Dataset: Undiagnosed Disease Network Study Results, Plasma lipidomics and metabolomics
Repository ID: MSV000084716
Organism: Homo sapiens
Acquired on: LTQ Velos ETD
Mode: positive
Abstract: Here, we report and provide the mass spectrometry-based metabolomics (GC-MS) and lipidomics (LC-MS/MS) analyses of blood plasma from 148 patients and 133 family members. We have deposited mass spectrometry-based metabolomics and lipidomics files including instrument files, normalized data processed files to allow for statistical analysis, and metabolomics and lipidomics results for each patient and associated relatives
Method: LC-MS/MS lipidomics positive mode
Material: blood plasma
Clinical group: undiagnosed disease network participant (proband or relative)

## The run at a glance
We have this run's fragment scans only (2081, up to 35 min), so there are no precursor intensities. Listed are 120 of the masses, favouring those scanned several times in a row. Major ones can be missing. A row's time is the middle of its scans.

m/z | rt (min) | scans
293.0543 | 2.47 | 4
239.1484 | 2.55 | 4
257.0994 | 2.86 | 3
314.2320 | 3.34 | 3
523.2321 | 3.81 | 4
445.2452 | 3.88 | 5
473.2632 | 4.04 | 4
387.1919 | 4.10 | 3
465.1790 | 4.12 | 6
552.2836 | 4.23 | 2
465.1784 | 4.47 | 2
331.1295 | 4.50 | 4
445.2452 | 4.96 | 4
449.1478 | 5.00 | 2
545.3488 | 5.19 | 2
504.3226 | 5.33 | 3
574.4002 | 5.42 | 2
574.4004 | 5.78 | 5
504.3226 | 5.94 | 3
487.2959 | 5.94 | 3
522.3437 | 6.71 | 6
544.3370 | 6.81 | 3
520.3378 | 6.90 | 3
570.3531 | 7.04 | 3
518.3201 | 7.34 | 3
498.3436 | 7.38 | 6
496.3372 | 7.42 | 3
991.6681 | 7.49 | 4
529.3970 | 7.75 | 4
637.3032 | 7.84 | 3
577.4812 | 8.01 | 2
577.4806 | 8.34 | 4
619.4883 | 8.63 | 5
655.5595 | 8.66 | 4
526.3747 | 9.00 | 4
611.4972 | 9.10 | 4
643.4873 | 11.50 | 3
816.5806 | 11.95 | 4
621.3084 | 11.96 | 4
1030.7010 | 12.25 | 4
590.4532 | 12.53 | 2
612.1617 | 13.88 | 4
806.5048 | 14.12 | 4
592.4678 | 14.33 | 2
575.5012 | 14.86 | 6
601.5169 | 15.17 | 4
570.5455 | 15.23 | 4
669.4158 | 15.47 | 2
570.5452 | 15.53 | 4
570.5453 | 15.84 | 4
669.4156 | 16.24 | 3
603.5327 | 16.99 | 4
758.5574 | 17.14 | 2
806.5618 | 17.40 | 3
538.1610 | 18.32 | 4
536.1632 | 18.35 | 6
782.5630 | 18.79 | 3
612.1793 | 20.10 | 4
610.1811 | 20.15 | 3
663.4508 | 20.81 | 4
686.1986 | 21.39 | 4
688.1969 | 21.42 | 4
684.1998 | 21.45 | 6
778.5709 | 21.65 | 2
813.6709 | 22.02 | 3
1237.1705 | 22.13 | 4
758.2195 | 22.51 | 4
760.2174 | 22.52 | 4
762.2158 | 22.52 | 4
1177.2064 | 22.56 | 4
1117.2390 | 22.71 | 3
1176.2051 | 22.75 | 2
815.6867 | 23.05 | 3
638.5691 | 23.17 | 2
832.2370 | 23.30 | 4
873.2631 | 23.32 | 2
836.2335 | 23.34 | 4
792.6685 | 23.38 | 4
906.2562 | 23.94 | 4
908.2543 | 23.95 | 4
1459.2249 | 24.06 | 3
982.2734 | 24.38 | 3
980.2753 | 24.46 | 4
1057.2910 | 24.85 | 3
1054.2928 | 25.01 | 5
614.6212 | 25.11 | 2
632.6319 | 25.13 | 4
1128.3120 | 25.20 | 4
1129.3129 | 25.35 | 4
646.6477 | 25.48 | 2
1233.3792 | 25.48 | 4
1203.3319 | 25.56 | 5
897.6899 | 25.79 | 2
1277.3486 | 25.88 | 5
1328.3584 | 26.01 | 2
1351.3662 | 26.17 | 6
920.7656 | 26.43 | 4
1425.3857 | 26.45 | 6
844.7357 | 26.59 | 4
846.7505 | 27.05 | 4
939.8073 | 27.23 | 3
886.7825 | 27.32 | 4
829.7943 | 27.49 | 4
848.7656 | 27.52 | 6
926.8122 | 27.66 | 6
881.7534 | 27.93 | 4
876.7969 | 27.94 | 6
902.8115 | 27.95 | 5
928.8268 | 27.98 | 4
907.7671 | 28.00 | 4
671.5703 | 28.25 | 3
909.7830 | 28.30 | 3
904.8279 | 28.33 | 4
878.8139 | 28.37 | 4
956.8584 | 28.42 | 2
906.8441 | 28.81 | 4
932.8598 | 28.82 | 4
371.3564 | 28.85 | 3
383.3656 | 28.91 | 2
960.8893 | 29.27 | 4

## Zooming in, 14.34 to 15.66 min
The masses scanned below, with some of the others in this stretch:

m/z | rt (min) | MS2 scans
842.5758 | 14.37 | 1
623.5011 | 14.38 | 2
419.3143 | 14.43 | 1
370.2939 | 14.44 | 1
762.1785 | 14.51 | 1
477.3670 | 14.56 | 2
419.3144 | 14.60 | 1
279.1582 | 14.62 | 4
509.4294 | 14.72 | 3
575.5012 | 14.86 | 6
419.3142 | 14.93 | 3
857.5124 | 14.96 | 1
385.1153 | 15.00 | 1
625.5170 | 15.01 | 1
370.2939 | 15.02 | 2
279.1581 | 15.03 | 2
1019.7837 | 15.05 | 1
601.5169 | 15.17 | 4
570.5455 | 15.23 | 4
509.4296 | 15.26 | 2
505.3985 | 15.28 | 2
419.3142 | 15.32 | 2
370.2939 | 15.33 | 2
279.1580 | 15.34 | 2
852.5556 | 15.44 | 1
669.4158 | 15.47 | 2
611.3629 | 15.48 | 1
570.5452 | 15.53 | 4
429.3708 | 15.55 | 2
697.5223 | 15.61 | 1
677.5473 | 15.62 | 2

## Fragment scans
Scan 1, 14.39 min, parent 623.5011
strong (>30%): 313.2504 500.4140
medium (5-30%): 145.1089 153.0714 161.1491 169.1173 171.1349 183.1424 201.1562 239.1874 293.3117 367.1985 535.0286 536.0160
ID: The ion is C41H67O4+. This scan alone may not settle the call. Much of the strong signal is not assigned to this ion.

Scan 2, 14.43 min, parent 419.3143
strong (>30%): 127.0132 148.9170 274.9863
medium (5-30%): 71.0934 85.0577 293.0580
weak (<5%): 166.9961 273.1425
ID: Tentative composition C26H43O4+. This scan alone may not settle the call. Much of the strong signal is not assigned to this ion.

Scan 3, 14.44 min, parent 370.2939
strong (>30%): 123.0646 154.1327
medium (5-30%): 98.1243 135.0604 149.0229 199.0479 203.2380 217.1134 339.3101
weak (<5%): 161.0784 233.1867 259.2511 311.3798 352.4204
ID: Tentative composition C21H40NO4+. This scan alone may not settle the call.
Fragment ions:
123.0646 C4H11O4+

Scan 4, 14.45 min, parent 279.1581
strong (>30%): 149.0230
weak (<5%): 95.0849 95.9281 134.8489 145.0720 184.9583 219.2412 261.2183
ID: [M+H]+ of C16H22O4; a weak lead is Dibutyl phthalate, CCCCOC(=O)c1ccccc1C(=O)OCCCC or something close to it. Class: Benzene and substituted derivatives.
Fragment ions:
149.0230 C8H5O3+

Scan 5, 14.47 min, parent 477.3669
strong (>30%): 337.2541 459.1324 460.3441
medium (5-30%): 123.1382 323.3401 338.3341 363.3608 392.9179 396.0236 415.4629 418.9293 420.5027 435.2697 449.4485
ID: Tentative composition C28H49N2O4+.

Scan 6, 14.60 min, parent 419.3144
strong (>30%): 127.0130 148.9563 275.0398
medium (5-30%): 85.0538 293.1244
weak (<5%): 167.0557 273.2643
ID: The ion is C26H43O4+. This scan alone may not settle the call. Much of the strong signal is not assigned to this ion.

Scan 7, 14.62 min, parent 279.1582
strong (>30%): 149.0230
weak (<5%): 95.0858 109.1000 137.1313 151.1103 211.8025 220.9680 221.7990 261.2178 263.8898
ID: [M+H]+ of C16H22O4; a weak lead is Dibutyl phthalate, CCCCOC(=O)c1ccccc1C(=O)OCCCC or something close to it. Class: Benzene and substituted derivatives.
Fragment ions:
149.0230 C8H5O3+

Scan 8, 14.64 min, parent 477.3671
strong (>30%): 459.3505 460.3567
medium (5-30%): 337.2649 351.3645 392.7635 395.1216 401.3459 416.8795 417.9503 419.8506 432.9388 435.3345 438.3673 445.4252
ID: Tentative composition C28H49N2O4+. Much of the strong signal is not assigned to this ion.

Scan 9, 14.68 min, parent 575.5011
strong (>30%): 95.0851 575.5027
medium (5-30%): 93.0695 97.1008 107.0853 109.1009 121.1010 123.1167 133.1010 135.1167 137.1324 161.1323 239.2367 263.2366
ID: The ion is C37H67O4+.
Fragment ions:
93.0695 C7H9+
95.0851 C7H11+
97.1008 C7H13+
107.0853 C8H11+
109.1009 C8H13+
121.1010 C9H13+
123.1167 C9H15+
133.1010 C10H13+
135.1167 C10H15+
137.1324 C10H17+
161.1323 C12H17+
239.2367 C16H31O+
263.2366 C18H31O+
575.5027 C37H67O4+ precursor

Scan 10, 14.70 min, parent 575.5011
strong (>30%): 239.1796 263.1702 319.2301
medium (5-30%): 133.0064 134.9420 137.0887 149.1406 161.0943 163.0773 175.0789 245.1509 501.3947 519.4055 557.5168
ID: Tentative composition C37H67O4+. Much of the strong signal is not assigned to this ion.

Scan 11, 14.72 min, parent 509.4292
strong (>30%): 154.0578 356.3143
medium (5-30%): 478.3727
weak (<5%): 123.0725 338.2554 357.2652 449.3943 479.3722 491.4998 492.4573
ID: Tentative composition C30H57N2O4+.
Structure candidates for C30H56N2O4 [M+H]+, most likely first:
43% Bis(1,2,2,6,6-pentamethyl-4-piperidyl) sebacate, CN1C(C)(C)CC(OC(=O)CCCCCCCCC(=O)OC2CC(C)(C)N(C)C(C)(C)C2)CC1(C)C
57% other
Fragment ions:
356.3143 C21H42NO3+

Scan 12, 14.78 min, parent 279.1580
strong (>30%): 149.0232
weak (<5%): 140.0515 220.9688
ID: C16H23O4+; most likely C16H22O4 as [M+H]+. No structure assigned. Class: Benzene and substituted derivatives.
Structure candidates for C16H22O4 [M+H]+, most likely first:
27% Dibutyl phthalate, CCCCOC(=O)c1ccccc1C(=O)OCCCC
7% Diisobutyl phthalate, CC(C)COC(=O)c1ccccc1C(=O)OCC(C)C
7% Octyl hydrogen phthalate, CCCCCCCCOC(=O)c1ccccc1C(=O)O
59% other
Fragment ions:
149.0232 C8H5O3+

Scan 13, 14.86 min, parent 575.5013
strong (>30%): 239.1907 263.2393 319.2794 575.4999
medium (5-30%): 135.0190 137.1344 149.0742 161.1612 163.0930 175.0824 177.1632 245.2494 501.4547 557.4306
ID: The ion is C37H67O4+. This scan alone may not settle the call. Much of the strong signal is not assigned to this ion.

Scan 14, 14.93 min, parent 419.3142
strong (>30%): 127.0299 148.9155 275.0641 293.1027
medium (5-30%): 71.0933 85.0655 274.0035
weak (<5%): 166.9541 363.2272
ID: The ion is C26H43O4+. This scan alone may not settle the call. Much of the strong signal is not assigned to this ion.

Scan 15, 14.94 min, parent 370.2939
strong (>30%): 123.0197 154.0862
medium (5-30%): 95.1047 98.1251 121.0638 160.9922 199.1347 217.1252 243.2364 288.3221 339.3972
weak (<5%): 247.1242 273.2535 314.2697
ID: Tentative composition C21H40NO4+.

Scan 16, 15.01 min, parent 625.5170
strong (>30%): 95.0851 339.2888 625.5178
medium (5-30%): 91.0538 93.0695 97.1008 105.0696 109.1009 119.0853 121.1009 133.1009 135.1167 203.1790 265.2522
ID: C41H69O4+; most likely C41H70O5 as [M+H-H2O]+. No structure assigned. Class: Glycerolipids.
Fragment ions:
91.0538 C7H7+
93.0695 C7H9+
95.0851 C7H11+
97.1008 C7H13+
105.0696 C8H9+
109.1009 C8H13+
119.0853 C9H11+
121.1009 C9H13+
133.1009 C10H13+
135.1167 C10H15+
203.1790 C15H23+
265.2522 C18H33O+
339.2888 C21H39O3+
625.5178 C41H69O4+ precursor

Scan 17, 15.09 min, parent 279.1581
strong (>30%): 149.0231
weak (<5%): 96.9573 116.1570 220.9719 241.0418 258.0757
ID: C16H23O4+; most likely C16H22O4 as [M+H]+. No structure assigned. Class: Benzene and substituted derivatives.
Structure candidates for C16H22O4 [M+H]+, most likely first:
29% Diisobutyl phthalate, CC(C)COC(=O)c1ccccc1C(=O)OCC(C)C
8% Dibutyl phthalate, CCCCOC(=O)c1ccccc1C(=O)OCCCC
7% Octyl hydrogen phthalate, CCCCCCCCOC(=O)c1ccccc1C(=O)O
56% other
Fragment ions:
149.0231 C8H5O3+

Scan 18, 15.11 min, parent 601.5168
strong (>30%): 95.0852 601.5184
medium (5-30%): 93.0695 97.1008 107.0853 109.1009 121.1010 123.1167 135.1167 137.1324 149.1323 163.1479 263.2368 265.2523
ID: C39H69O4+; most likely C39H70O5 as [M+H-H2O]+. No structure assigned.
Fragment ions:
93.0695 C7H9+
95.0852 C7H11+
97.1008 C7H13+
107.0853 C8H11+
109.1009 C8H13+
121.1010 C9H13+
123.1167 C9H15+
135.1167 C10H15+
137.1324 C10H17+
149.1323 C11H17+
163.1479 C12H19+
263.2368 C18H31O+
265.2523 C18H33O+
601.5184 C39H69O4+ precursor

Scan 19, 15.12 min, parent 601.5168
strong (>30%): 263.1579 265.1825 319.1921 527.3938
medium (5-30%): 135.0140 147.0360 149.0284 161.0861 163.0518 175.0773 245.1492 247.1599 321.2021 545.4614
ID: Tentative composition C39H69O4+. This scan alone may not settle the call.

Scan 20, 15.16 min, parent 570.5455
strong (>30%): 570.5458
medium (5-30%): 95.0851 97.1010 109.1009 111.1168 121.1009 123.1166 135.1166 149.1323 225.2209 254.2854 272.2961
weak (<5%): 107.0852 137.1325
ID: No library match. No confident formula. By mass alone: 149.1323 C11H17+, 137.1325 C10H17+, 135.1166 C10H15+, 123.1166 C9H15+, 121.1009 C9H13+, 111.1168 C8H15+, 109.1009 C8H13+, 107.0852 C8H11+, 97.1010 C7H13+, 95.0851 C7H11+.

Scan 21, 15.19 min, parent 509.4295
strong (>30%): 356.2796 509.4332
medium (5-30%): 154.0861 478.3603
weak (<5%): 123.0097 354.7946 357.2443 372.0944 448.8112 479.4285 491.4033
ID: [M+H]+ of C30H56N2O4; a weak lead is Bis(1,2,2,6,6-pentamethyl-4-piperidyl) sebacate, CN1C(C)(C)CC(OC(=O)CCCCCCCCC(=O)OC2CC(C)(C)N(C)C(C)(C)C2)CC1(C)C or something close to it.
Structure candidates for C30H56N2O4 [M+H]+, most likely first:
10% Bis(1,2,2,6,6-pentamethyl-4-piperidyl) sebacate, CN1C(C)(C)CC(OC(=O)CCCCCCCCC(=O)OC2CC(C)(C)N(C)C(C)(C)C2)CC1(C)C
6% bis(2,2-dimethyl-6-propan-2-ylpiperidin-4-yl) decanedioate, CC(C)C1CC(OC(=O)CCCCCCCCC(=O)OC2CC(C(C)C)NC(C)(C)C2)CC(C)(C)N1
5% bis(1,2,2,5,5-pentamethylpiperidin-4-yl) decanedioate, CN1CC(C)(C)C(OC(=O)CCCCCCCCC(=O)OC2CC(C)(C)N(C)CC2(C)C)CC1(C)C
5% bis(2,2,7,7-tetramethylazepan-4-yl) decanedioate, CC1(C)CCC(OC(=O)CCCCCCCCC(=O)OC2CCC(C)(C)NC(C)(C)C2)CC(C)(C)N1
74% other
Fragment ions:
154.0861 C8H12NO2+
356.2796 C20H38NO4+
509.4332 C30H57N2O4+ precursor

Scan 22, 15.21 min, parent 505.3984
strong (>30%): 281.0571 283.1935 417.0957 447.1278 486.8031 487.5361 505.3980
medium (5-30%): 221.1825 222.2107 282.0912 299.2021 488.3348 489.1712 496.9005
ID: Tentative composition C30H53N2O4+. This scan alone may not settle the call. Much of the strong signal is not assigned to this ion.

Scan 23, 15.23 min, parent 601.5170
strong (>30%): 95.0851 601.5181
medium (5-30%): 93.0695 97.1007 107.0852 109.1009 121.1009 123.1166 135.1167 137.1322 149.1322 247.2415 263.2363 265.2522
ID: C39H69O4+; most likely C39H70O5 as [M+H-H2O]+. No structure assigned.
Fragment ions:
93.0695 C7H9+
95.0851 C7H11+
97.1007 C7H13+
107.0852 C8H11+
109.1009 C8H13+
121.1009 C9H13+
123.1166 C9H15+
135.1167 C10H15+
137.1322 C10H17+
149.1322 C11H17+
247.2415 C18H31+
263.2363 C18H31O+
265.2522 C18H33O+
601.5181 C39H69O4+ precursor

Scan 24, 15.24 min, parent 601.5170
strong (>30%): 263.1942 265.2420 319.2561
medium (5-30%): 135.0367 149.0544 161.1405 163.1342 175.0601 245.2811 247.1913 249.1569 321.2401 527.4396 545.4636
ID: Tentative composition C39H69O4+. This scan alone may not settle the call. Much of the strong signal is not assigned to this ion.

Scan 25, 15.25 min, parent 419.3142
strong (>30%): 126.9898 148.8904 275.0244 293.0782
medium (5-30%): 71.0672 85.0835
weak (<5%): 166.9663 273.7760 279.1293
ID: Tentative composition C26H43O4+. This scan alone may not settle the call. Much of the strong signal is not assigned to this ion.

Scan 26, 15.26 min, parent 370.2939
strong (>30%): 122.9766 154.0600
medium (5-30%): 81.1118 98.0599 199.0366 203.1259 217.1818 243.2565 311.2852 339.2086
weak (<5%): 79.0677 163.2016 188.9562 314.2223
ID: Tentative composition C21H40NO4+. Much of the strong signal is not assigned to this ion.

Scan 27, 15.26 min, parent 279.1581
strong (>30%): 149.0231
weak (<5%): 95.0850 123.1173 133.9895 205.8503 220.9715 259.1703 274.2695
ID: [M+H]+ of C16H22O4; a weak lead is Dibutyl phthalate, CCCCOC(=O)c1ccccc1C(=O)OCCCC or something close to it. Class: Benzene and substituted derivatives.
Fragment ions:
149.0231 C8H5O3+

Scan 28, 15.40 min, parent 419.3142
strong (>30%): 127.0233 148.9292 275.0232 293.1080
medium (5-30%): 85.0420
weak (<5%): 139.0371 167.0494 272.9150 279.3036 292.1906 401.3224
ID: Tentative composition C26H43O4+. This scan alone may not settle the call. Much of the strong signal is not assigned to this ion.

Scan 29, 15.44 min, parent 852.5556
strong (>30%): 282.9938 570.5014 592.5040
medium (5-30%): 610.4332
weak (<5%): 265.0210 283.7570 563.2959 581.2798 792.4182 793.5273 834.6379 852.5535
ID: Tentative composition C43H83NO13P+. Another ion of the same compound would help confirm this.

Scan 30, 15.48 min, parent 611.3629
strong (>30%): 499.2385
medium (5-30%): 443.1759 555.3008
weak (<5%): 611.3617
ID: Tentative composition C40H52O3P+.
Structure candidates for C40H51O3P [M+H]+, most likely first:
10% CC(C)(C)c1ccc(OP(Oc2ccc(-c3ccccc3)cc2)Oc2ccc(C(C)(C)C)cc2C(C)(C)C)c(C(C)(C)C)c1 (in silico)
90% other
Fragment ions:
443.1759 C28H28O3P+
499.2385 C32H36O3P+
555.3008 C36H44O3P+ (C4H8 lost)
611.3617 C40H52O3P+ precursor

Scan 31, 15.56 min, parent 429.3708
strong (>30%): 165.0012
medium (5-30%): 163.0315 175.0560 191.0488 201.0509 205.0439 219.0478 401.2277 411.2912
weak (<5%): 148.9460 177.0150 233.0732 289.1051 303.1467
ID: The ion is C29H49O2+. This scan alone may not settle the call. Much of the strong signal is not assigned to this ion.

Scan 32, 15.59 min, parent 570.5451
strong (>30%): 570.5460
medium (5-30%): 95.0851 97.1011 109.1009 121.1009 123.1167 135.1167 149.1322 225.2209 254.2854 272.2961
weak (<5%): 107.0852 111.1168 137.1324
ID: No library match. No confident formula. By mass alone: 149.1322 C11H17+, 137.1324 C10H17+, 135.1167 C10H15+, 123.1167 C9H15+, 121.1009 C9H13+, 111.1168 C8H15+, 109.1009 C8H13+, 107.0852 C8H11+, 97.1011 C7H13+, 95.0851 C7H11+.

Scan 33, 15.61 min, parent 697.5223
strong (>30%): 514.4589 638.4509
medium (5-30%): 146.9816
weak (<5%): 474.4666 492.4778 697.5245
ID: [M+Na]+ of SM 32:1;O2, C37H75N2O6P.
Fragment ions:
146.9816 C2H5NaO4P+
638.4509 C34H66NNaO6P+ (C3H9N lost)
697.5245 C37H75N2NaO6P+ precursor

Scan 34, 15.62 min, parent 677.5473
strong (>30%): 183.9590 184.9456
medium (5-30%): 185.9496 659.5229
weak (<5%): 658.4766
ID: Likely inorganic or metal-containing ion.

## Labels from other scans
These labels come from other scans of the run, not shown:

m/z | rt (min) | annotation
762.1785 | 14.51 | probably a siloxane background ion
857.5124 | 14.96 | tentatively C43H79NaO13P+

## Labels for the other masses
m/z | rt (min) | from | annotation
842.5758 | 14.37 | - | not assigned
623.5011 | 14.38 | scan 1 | probably C41H67O4+ (the spectrum may be mixed)
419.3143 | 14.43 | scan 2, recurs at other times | tentatively C26H43O4+ (the spectrum may be mixed) (perhaps background, or a peak's tail)
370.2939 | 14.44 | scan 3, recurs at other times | tentatively C21H40NO4+ (perhaps background, or a peak's tail)
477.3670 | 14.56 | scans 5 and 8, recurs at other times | tentatively C28H49N2O4+ (perhaps background, or a peak's tail)
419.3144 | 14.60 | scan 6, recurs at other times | probably C26H43O4+ (the spectrum may be mixed) (perhaps background, or a peak's tail)
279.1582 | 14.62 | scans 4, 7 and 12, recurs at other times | tentatively Dibutyl phthalate or an isomer, C16H22O4 [M+H]+, usually a lab contaminant (perhaps background, or a peak's tail)
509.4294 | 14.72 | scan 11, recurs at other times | tentatively C30H57N2O4+ (perhaps background, or a peak's tail)
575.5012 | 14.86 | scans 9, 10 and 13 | C37H67O4+
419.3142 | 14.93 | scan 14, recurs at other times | probably C26H43O4+ (the spectrum may be mixed) (perhaps background, or a peak's tail)
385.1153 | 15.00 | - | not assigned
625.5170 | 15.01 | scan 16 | probably C41H70O5 [M+H-H2O]+
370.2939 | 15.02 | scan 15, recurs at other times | tentatively C21H40NO4+ (perhaps background, or a peak's tail)
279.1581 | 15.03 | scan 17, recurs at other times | probably C16H22O4 [M+H]+ (perhaps background, or a peak's tail)
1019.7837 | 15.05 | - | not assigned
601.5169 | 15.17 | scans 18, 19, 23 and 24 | probably C39H70O5 [M+H-H2O]+
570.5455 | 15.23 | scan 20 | not assigned
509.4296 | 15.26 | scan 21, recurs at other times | tentatively Bis(1,2,2,6,6-pentamethyl-4-piperidyl) sebacate or an isomer, C30H56N2O4 [M+H]+, usually a lab contaminant (perhaps background, or a peak's tail)
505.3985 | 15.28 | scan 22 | tentatively C30H53N2O4+ (the spectrum may be mixed)
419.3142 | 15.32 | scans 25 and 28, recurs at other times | tentatively C26H43O4+ (the spectrum may be mixed) (perhaps background, or a peak's tail)
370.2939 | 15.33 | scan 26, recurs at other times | tentatively C21H40NO4+ (the spectrum may be mixed) (perhaps background, or a peak's tail)
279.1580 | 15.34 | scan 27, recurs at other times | tentatively Dibutyl phthalate or an isomer, C16H22O4 [M+H]+, usually a lab contaminant (perhaps background, or a peak's tail)
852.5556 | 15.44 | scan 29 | tentatively C43H83NO13P+
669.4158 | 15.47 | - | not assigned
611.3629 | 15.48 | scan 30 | tentatively C40H52O3P+
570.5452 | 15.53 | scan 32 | not assigned
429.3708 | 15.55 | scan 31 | probably C29H49O2+ (the spectrum may be mixed)
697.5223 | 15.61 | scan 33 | SM 32:1;O2, C37H75N2O6P [M+Na]+
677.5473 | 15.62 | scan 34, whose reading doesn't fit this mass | not assigned